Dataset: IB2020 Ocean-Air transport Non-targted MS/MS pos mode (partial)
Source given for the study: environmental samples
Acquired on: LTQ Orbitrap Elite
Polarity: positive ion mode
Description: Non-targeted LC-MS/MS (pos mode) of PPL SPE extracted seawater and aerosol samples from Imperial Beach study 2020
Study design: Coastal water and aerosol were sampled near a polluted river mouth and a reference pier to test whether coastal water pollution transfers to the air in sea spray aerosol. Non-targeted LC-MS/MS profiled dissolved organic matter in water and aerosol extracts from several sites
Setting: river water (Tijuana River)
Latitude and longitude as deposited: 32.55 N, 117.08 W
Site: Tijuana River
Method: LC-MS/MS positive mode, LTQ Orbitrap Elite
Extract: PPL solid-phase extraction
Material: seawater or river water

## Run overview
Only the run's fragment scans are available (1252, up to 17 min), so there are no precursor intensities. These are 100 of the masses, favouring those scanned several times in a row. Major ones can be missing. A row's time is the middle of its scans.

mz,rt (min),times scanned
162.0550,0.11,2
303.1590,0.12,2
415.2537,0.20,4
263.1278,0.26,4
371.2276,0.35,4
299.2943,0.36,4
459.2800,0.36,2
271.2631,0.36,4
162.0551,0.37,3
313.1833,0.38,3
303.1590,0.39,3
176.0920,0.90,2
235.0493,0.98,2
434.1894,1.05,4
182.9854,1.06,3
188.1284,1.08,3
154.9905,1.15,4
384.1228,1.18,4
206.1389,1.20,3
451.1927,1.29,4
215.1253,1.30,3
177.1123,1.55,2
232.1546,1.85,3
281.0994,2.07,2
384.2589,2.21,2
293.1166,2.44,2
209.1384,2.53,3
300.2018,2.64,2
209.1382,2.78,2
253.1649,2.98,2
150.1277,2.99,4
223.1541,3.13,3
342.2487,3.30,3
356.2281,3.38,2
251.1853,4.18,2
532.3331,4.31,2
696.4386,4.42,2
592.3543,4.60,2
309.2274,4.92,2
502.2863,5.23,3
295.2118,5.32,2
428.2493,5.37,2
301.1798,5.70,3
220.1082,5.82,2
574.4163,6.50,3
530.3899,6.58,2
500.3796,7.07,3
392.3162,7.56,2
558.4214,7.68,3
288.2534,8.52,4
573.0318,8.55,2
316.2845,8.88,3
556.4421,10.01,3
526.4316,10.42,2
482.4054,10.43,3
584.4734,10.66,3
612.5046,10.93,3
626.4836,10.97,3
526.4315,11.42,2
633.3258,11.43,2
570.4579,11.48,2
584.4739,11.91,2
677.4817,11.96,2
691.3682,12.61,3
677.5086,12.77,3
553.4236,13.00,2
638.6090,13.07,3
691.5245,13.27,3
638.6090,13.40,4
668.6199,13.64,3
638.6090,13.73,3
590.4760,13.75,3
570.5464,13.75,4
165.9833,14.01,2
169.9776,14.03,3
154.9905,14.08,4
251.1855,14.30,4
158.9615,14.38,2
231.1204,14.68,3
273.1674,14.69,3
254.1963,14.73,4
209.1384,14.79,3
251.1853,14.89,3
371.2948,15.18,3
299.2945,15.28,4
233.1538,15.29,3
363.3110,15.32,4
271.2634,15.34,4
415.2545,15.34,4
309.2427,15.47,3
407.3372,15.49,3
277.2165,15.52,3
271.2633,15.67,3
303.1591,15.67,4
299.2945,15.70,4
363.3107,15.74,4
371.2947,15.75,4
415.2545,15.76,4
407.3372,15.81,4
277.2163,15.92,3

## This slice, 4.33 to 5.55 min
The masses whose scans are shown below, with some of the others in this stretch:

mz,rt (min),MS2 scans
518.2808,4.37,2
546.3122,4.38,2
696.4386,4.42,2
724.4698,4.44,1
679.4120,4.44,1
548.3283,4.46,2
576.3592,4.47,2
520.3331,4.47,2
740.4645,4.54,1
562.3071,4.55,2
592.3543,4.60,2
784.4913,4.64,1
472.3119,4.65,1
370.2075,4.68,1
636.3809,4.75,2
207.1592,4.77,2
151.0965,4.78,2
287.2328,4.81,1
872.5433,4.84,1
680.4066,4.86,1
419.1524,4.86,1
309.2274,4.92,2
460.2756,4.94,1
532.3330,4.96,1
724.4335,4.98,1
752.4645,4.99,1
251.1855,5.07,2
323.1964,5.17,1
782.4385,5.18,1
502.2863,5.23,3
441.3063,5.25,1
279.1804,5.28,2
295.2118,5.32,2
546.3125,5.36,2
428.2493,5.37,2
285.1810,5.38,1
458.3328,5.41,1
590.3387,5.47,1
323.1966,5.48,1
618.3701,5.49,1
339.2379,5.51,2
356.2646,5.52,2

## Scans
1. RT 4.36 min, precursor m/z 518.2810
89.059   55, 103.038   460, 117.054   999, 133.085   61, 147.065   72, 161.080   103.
Tentatively COC(=O)COCCOCCOCCOCCOCCOCCOCCOCCOCC(=O)O (C21H40O13, [M+NH4]+). Likely class: Carboxylic acids and derivatives.
Peak formulas, by exact mass: 89.059 C4H9O2+; 103.038 C4H7O3+; 117.054 C5H9O3+; 147.065 C6H11O4+; 161.080 C7H13O4+
Candidates for C21H40O13 [M+NH4]+, with the chance of each: COC(=O)COCCOCCOCCOCCOCCOCCOCCOCCOCC(=O)O 66%; not listed 34%

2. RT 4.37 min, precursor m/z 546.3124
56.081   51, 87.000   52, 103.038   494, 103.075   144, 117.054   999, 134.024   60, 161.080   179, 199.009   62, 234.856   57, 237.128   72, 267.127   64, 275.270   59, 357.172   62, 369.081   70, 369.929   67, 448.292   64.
C23H48NO13+; most likely C23H44O13 as [M+NH4]+. No structure assigned. Likely class: Carboxylic acids and derivatives. A better scan would help confirm this.
Peak formulas, by exact mass: 103.038 C4H7O3+; 103.075 C5H11O2+; 117.054 C5H9O3+; 161.080 C7H13O4+
Candidates for C23H44O13 [M+NH4]+, with the chance of each: COC(=O)CCOCCOCCOCCOCCOCCOCCOCCOCCOCC(=O)OC 30%; COC(=O)CCOCCOCCOCCOCCOCCOCCOCCOCCOCCC(=O)O 8%; COC(=O)COCCOCCOCCOCCOCCOCCOCCOCCOCCOC(C)=O 4%; O=CCOCCOCCOCCOCCOCCOCCOCCOCCOCCOCCC(=O)O 3%; not listed 55%

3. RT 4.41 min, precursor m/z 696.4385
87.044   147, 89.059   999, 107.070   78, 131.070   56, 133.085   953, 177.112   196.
[M+NH4]+ of C30H62O16, probably HO-PEG15-OH, OCCOCCOCCOCCOCCOCCOCCOCCOCCOCCOCCOCCOCCOCCOCCO. Likely class: Organooxygen compounds.
Peak formulas, by exact mass: 87.044 C4H7O2+; 89.059 C4H9O2+ (piece *CCOCCO); 107.070 C4H11O3+ (piece *OCCOCCO); 131.070 C6H11O3+; 177.112 C8H17O4+ (piece *CCOCCOCCOCCO)
Candidates for C30H62O16 [M+NH4]+, with the chance of each: HO-PEG15-OH, OCCOCCOCCOCCOCCOCCOCCOCCOCCOCCOCCOCCOCCOCCOCCO 89%; not listed 11%

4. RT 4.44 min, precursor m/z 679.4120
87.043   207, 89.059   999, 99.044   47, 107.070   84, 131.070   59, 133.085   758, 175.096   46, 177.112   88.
Elutes with scan 3, and the two masses fit one molecule, C30H62O16, as [M+NH4]+ there and [M+H]+ here. [M+H]+ of C30H62O16, probably HO-PEG15-OH, OCCOCCOCCOCCOCCOCCOCCOCCOCCOCCOCCOCCOCCOCCOCCO. Likely class: Organooxygen compounds.
Peak formulas, by exact mass: 87.043 C4H7O2+; 89.059 C4H9O2+ (piece *CCOCCO); 99.044 C5H7O2+; 107.070 C4H11O3+ (piece *OCCOCCO); 131.070 C6H11O3+; 175.096 C8H15O4+; 177.112 C8H17O4+ (piece *CCOCCOCCOCCO)
Candidates for C30H62O16 [M+H]+, with the chance of each: HO-PEG15-OH, OCCOCCOCCOCCOCCOCCOCCOCCOCCOCCOCCOCCOCCOCCOCCO 85%; not listed 15%

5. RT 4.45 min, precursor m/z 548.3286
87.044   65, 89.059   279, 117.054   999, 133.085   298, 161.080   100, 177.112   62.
[M+NH4]+ of C23H46O13, probably COC(=O)COCCOCCOCCOCCOCCOCCOCCOCCOCCOCCO.
Peak formulas, by exact mass: 87.044 C4H7O2+; 89.059 C4H9O2+ (piece *CCOCCO); 117.054 C5H9O3+; 161.080 C7H13O4+; 177.112 C8H17O4+ (piece *CCOCCOCCOCCO)
Candidates for C23H46O13 [M+NH4]+, with the chance of each: COC(=O)COCCOCCOCCOCCOCCOCCOCCOCCOCCOCCO 73%; O=C(O)CCOCCOCCOCCOCCOCCOCCOCCOCCOCCOCCO 4%; not listed 23%

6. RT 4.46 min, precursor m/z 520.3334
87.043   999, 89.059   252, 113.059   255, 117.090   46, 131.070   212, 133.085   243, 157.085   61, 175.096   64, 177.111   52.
[M+NH4]+ of C22H46O12, probably undecaethylene glycol, OCCOCCOCCOCCOCCOCCOCCOCCOCCOCCOCCO. Likely class: Organooxygen compounds.
Peak formulas, by exact mass: 87.043 C4H7O2+; 89.059 C4H9O2+ (piece *CCOCCO); 113.059 C6H9O2+; 117.090 C6H13O2+; 131.070 C6H11O3+; 157.085 C8H13O3+; 175.096 C8H15O4+; 177.111 C8H17O4+ (piece *CCOCCOCCOCCO)
Candidates for C22H46O12 [M+NH4]+, with the chance of each: undecaethylene glycol, OCCOCCOCCOCCOCCOCCOCCOCCOCCOCCOCCO 71%; not listed 29%

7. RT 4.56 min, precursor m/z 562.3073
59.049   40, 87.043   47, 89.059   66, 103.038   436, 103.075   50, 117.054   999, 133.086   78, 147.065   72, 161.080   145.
Tentatively COC(=O)COCCOCCOCCOCCOCCOCCOCCOCCOCCOCC(=O)O (C23H44O14, [M+NH4]+). Likely class: Carboxylic acids and derivatives.
Peak formulas, by exact mass: 59.049 C3H7O+; 87.043 C4H7O2+; 89.059 C4H9O2+; 103.038 C4H7O3+; 103.075 C5H11O2+; 117.054 C5H9O3+; 147.065 C6H11O4+; 161.080 C7H13O4+
Candidates for C23H44O14 [M+NH4]+, with the chance of each: COC(=O)COCCOCCOCCOCCOCCOCCOCCOCCOCCOCC(=O)O 63%; not listed 37%

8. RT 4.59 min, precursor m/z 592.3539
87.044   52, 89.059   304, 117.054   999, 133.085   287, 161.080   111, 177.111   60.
[M+NH4]+ of C25H50O14, probably COC(=O)COCCOCCOCCOCCOCCOCCOCCOCCOCCOCCOCCO. Likely class: Carboxylic acids and derivatives.
Peak formulas, by exact mass: 87.044 C4H7O2+; 89.059 C4H9O2+ (piece *CCOCCO); 117.054 C5H9O3+; 161.080 C7H13O4+; 177.111 C8H17O4+ (piece *CCOCCOCCOCCO)
Candidates for C25H50O14 [M+NH4]+, with the chance of each: COC(=O)COCCOCCOCCOCCOCCOCCOCCOCCOCCOCCOCCO 74%; not listed 26%

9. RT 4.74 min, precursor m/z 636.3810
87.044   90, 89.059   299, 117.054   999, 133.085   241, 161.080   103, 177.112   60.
[M+NH4]+ of C27H54O15, probably COC(=O)COCCOCCOCCOCCOCCOCCOCCOCCOCCOCCOCCOCCO. Likely class: Carboxylic acids and derivatives.
Peak formulas, by exact mass: 87.044 C4H7O2+; 89.059 C4H9O2+ (piece *CCOCCO); 117.054 C5H9O3+; 161.080 C7H13O4+; 177.112 C8H17O4+ (piece *CCOCCOCCOCCO)
Candidates for C27H54O15 [M+NH4]+, with the chance of each: COC(=O)COCCOCCOCCOCCOCCOCCOCCOCCOCCOCCOCCOCCO 74%; O=C(O)CCOCCOCCOCCOCCOCCOCCOCCOCCOCCOCCOCCOCCO 6%; not listed 20%

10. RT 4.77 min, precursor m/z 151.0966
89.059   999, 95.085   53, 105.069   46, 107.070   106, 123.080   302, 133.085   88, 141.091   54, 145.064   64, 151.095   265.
[M+H]+ of C6H14O4, probably Triethylene glycol, OCCOCCOCCO.
Peak formulas, by exact mass: 89.059 C4H9O2+ (piece *CCOCCO); 107.070 C4H11O3+ (C2H4O lost); 151.095 precursor
Candidates for C6H14O4 [M+H]+, with the chance of each: Triethylene glycol, OCCOCCOCCO 77%; not listed 23%

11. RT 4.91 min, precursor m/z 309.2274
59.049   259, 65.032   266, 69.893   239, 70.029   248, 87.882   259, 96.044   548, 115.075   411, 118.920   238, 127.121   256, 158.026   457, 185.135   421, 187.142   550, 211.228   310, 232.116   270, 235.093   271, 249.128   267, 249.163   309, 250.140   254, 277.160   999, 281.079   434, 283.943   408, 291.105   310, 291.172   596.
Ion formula C15H33O6+; adduct and structure open. A better scan would help confirm this.

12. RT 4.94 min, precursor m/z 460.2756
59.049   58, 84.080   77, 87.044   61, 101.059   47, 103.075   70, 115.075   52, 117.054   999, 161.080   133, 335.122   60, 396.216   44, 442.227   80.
C19H42NO11+; most likely C19H38O11 as [M+NH4]+. No structure assigned. Likely class: Carboxylic acids and derivatives.
Peak formulas, by exact mass: 59.049 C3H7O+; 87.044 C4H7O2+; 101.059 C5H9O2+; 103.075 C5H11O2+; 115.075 C6H11O2+; 117.054 C5H9O3+; 161.080 C7H13O4+
Candidates for C19H38O11 [M+NH4]+, with the chance of each: COC(=O)COCCOCCOCCOCCOCCOCCOCCOCCO 16%; O=C(O)CCOCCOCCOCCOCCOCCOCCOCCOCCO 6%; not listed 78%

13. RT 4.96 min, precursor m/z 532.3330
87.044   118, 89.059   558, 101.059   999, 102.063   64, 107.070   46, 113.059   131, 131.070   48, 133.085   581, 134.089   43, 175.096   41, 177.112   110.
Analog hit: undecaethylene glycol | OCCOCCOCCOCCOCCOCCOCCOCCOCCOCCOCCO | [M+NH4]+ | delta +12.0000 | +C. So [M+NH4]+ of C23H46O12. The formula is firmer than the structure.
Peak formulas, by exact mass: 87.044 C4H7O2+; 89.059 C4H9O2+; 101.059 C5H9O2+; 131.070 C6H11O3+; 175.096 C8H15O4+; 177.112 C8H17O4+

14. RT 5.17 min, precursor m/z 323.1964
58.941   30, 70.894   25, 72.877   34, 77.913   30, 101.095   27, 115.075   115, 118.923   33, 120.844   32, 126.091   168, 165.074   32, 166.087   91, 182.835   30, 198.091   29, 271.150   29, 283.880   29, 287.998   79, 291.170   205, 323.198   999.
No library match. No confident formula. By mass alone: 126.091 C7H12NO+, 115.075 C6H11O2+.

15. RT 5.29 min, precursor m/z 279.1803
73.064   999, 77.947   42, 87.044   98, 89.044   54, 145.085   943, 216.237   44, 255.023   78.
C13H27O6+; most likely C13H26O6 as [M+H]+. No structure assigned.
Peak formulas, by exact mass: 73.064 C4H9O+; 87.044 C4H7O2+; 145.085 C7H13O3+

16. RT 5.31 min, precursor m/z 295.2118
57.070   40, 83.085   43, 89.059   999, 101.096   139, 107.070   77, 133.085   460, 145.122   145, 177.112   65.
[M+H]+ of C14H30O6, probably 2-[2-[2-[2-(2-butoxyethoxy)ethoxy]ethoxy]ethoxy]ethanol, CCCCOCCOCCOCCOCCOCCO. Likely class: Organooxygen compounds.
Peak formulas, by exact mass: 57.070 C4H9+ (piece *CCCC); 83.085 C6H11+; 89.059 C4H9O2+ (piece *CCOCCO); 101.096 C6H13O+ (piece *CCOCCCC); 107.070 C4H11O3+ (piece *OCCOCCO); 145.122 C8H17O2+ (piece *CCOCCOCCCC); 177.112 C8H17O4+ (piece *CCOCCOCCOCCO)
Candidates for C14H30O6 [M+H]+, with the chance of each: 2-[2-[2-[2-(2-butoxyethoxy)ethoxy]ethoxy]ethoxy]ethanol, CCCCOCCOCCOCCOCCOCCO 70%; not listed 30%

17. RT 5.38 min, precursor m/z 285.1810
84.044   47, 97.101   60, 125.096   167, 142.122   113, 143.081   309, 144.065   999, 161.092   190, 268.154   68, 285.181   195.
C14H25N2O4+; most likely C14H24N2O4 as [M+H]+. No structure assigned. Likely class: Carboxylic acids and derivatives.
Peak formulas, by exact mass: 84.044 C4H6NO+; 97.101 C7H13+; 125.096 C8H13O+; 142.122 C8H16NO+; 143.081 C6H11N2O2+; 144.065 C6H10NO3+; 161.092 C6H13N2O3+; 268.154 C14H22NO4+ (NH3 lost); 285.181 precursor
Candidates, with the chance of each: CCCCCC=CC(=O)NC(CCC(N)=O)C(=O)OC as [M+H]+ (in silico) 15%; CCCCCC(O)CC(=O)NC(CCC(N)=O)C(=O)OC as [M+H-H2O]+ (in silico) 5%; not listed 80%

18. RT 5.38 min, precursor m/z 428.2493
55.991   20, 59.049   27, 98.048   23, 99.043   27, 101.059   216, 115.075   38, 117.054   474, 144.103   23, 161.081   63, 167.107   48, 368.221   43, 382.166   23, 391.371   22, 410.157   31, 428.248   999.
C18H38NO10+; most likely C18H34O10 as [M+NH4]+. No structure assigned.
Peak formulas, by exact mass: 59.049 C3H7O+; 99.043 C5H7O2+; 101.059 C5H9O2+; 115.075 C6H11O2+; 117.054 C5H9O3+; 167.107 C10H15O2+; 428.248 precursor
Candidates for C18H34O10 [M+NH4]+, with the chance of each: COC(=O)COCCOCCOCCOCCOCCOCCOCC(C)=O (in silico) 7%; CCOC(=O)CCOCCOCCOCCOCCOCCOCC(=O)OC 6%; not listed 87%

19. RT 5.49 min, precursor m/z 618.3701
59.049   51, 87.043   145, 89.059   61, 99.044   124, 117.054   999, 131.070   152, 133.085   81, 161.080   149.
C27H56NO14+; most likely C27H52O14 as [M+NH4]+. No structure assigned. Likely class: Carboxylic acids and derivatives.
Peak formulas, by exact mass: 59.049 C3H7O+; 87.043 C4H7O2+; 89.059 C4H9O2+; 99.044 C5H7O2+; 117.054 C5H9O3+; 131.070 C6H11O3+; 161.080 C7H13O4+
Candidates, with the chance of each: COC(=O)COCCOCCOCCOCCOCCOCCOCCOCCOCCOCC(=O)OC(C)(C)C as [M+NH4]+ 8%; CCOC(=O)CCOCCOCCOCCOCCOCCOCCOCCOCCOCCOCCC(=O)OC as [M+NH4]+ 8%; NCCOCCOCCOCCOCCOCCOCCOCCOCCOCCOCCOCCOCCC(=O)O as [M+H]+ 4%; not listed 80%

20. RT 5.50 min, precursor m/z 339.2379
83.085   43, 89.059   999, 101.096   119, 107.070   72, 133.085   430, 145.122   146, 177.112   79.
Ion formula C16H35O7+; adduct and structure open.
Peak formulas, by exact mass: 83.085 C6H11+; 89.059 C4H9O2+; 101.096 C6H13O+; 107.070 C4H11O3+; 145.122 C8H17O2+; 177.112 C8H17O4+

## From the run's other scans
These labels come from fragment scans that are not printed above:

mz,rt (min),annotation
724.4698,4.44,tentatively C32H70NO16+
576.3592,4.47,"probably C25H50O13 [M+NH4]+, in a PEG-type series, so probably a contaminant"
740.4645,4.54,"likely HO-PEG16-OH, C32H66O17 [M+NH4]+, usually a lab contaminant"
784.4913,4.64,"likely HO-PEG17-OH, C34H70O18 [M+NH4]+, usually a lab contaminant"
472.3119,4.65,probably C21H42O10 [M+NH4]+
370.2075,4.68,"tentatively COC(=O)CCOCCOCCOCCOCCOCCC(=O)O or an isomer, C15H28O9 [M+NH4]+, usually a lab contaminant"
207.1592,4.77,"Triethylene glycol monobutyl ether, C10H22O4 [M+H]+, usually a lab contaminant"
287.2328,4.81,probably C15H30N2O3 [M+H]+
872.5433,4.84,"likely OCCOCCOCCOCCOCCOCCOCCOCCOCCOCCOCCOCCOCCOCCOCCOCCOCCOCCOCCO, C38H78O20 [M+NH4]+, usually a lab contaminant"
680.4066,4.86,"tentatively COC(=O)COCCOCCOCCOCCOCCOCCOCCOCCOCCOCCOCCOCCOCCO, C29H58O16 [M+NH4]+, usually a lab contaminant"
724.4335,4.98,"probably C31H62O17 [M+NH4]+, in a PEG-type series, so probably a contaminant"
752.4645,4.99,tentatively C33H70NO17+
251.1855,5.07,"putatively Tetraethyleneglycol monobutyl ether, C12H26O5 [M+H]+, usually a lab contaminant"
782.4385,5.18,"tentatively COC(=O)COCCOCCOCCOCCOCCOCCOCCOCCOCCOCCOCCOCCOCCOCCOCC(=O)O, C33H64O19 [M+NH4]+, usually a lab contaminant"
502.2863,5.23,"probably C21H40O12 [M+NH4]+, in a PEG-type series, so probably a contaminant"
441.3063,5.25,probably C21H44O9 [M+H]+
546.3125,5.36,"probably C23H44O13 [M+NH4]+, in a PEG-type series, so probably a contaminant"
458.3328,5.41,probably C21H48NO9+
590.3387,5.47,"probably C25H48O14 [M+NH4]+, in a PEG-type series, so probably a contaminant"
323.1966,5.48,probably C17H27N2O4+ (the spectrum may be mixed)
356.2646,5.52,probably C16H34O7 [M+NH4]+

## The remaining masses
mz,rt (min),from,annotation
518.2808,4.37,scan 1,"tentatively COC(=O)COCCOCCOCCOCCOCCOCCOCCOCCOCC(=O)O, C21H40O13 [M+NH4]+, usually a lab contaminant"
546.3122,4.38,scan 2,probably C23H44O13 [M+NH4]+
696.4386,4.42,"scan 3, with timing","probably [M+NH4]+ of the molecule that gives 679.4120 (likely HO-PEG15-OH), usually a lab contaminant"
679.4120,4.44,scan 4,"likely HO-PEG15-OH, C30H62O16 [M+H]+, usually a lab contaminant"
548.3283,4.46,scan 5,"likely COC(=O)COCCOCCOCCOCCOCCOCCOCCOCCOCCOCCO, C23H46O13 [M+NH4]+, usually a lab contaminant"
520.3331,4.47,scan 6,"likely undecaethylene glycol, C22H46O12 [M+NH4]+, usually a lab contaminant"
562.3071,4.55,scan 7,"tentatively COC(=O)COCCOCCOCCOCCOCCOCCOCCOCCOCCOCC(=O)O, C23H44O14 [M+NH4]+, usually a lab contaminant"
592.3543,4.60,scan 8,"likely COC(=O)COCCOCCOCCOCCOCCOCCOCCOCCOCCOCCOCCO, C25H50O14 [M+NH4]+, usually a lab contaminant"
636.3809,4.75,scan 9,"likely COC(=O)COCCOCCOCCOCCOCCOCCOCCOCCOCCOCCOCCOCCO, C27H54O15 [M+NH4]+, usually a lab contaminant"
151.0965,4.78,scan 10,"likely Triethylene glycol, C6H14O4 [M+H]+, usually a lab contaminant"
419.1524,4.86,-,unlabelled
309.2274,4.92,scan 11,probably C15H33O6+
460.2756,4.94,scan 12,probably C19H38O11 [M+NH4]+
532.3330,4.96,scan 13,"probably C23H46O12 [M+NH4]+, in a PEG-type series, so probably a contaminant"
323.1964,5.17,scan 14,unlabelled
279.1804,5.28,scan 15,probably C13H26O6 [M+H]+
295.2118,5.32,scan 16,"likely 2-[2-[2-[2-(2-butoxyethoxy)ethoxy]ethoxy]ethoxy]ethanol, C14H30O6 [M+H]+, usually a lab contaminant"
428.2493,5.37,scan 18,probably C18H34O10 [M+NH4]+
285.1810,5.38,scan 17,probably C14H24N2O4 [M+H]+
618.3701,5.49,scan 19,probably C27H52O14 [M+NH4]+
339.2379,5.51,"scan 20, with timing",probably [M+H]+ of the molecule that gives 356.2646 (C16H34O7)

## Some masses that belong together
- At 4.44 min, 2 masses probably come from one molecule, likely HO-PEG15-OH (C30H62O16), usually a lab contaminant: 679.4120 [M+H]+ and 696.4386 [M+NH4]+.
- At 5.52 min, 2 masses probably come from one molecule, C16H34O7: 356.2646 [M+NH4]+ and 339.2379 [M+H]+.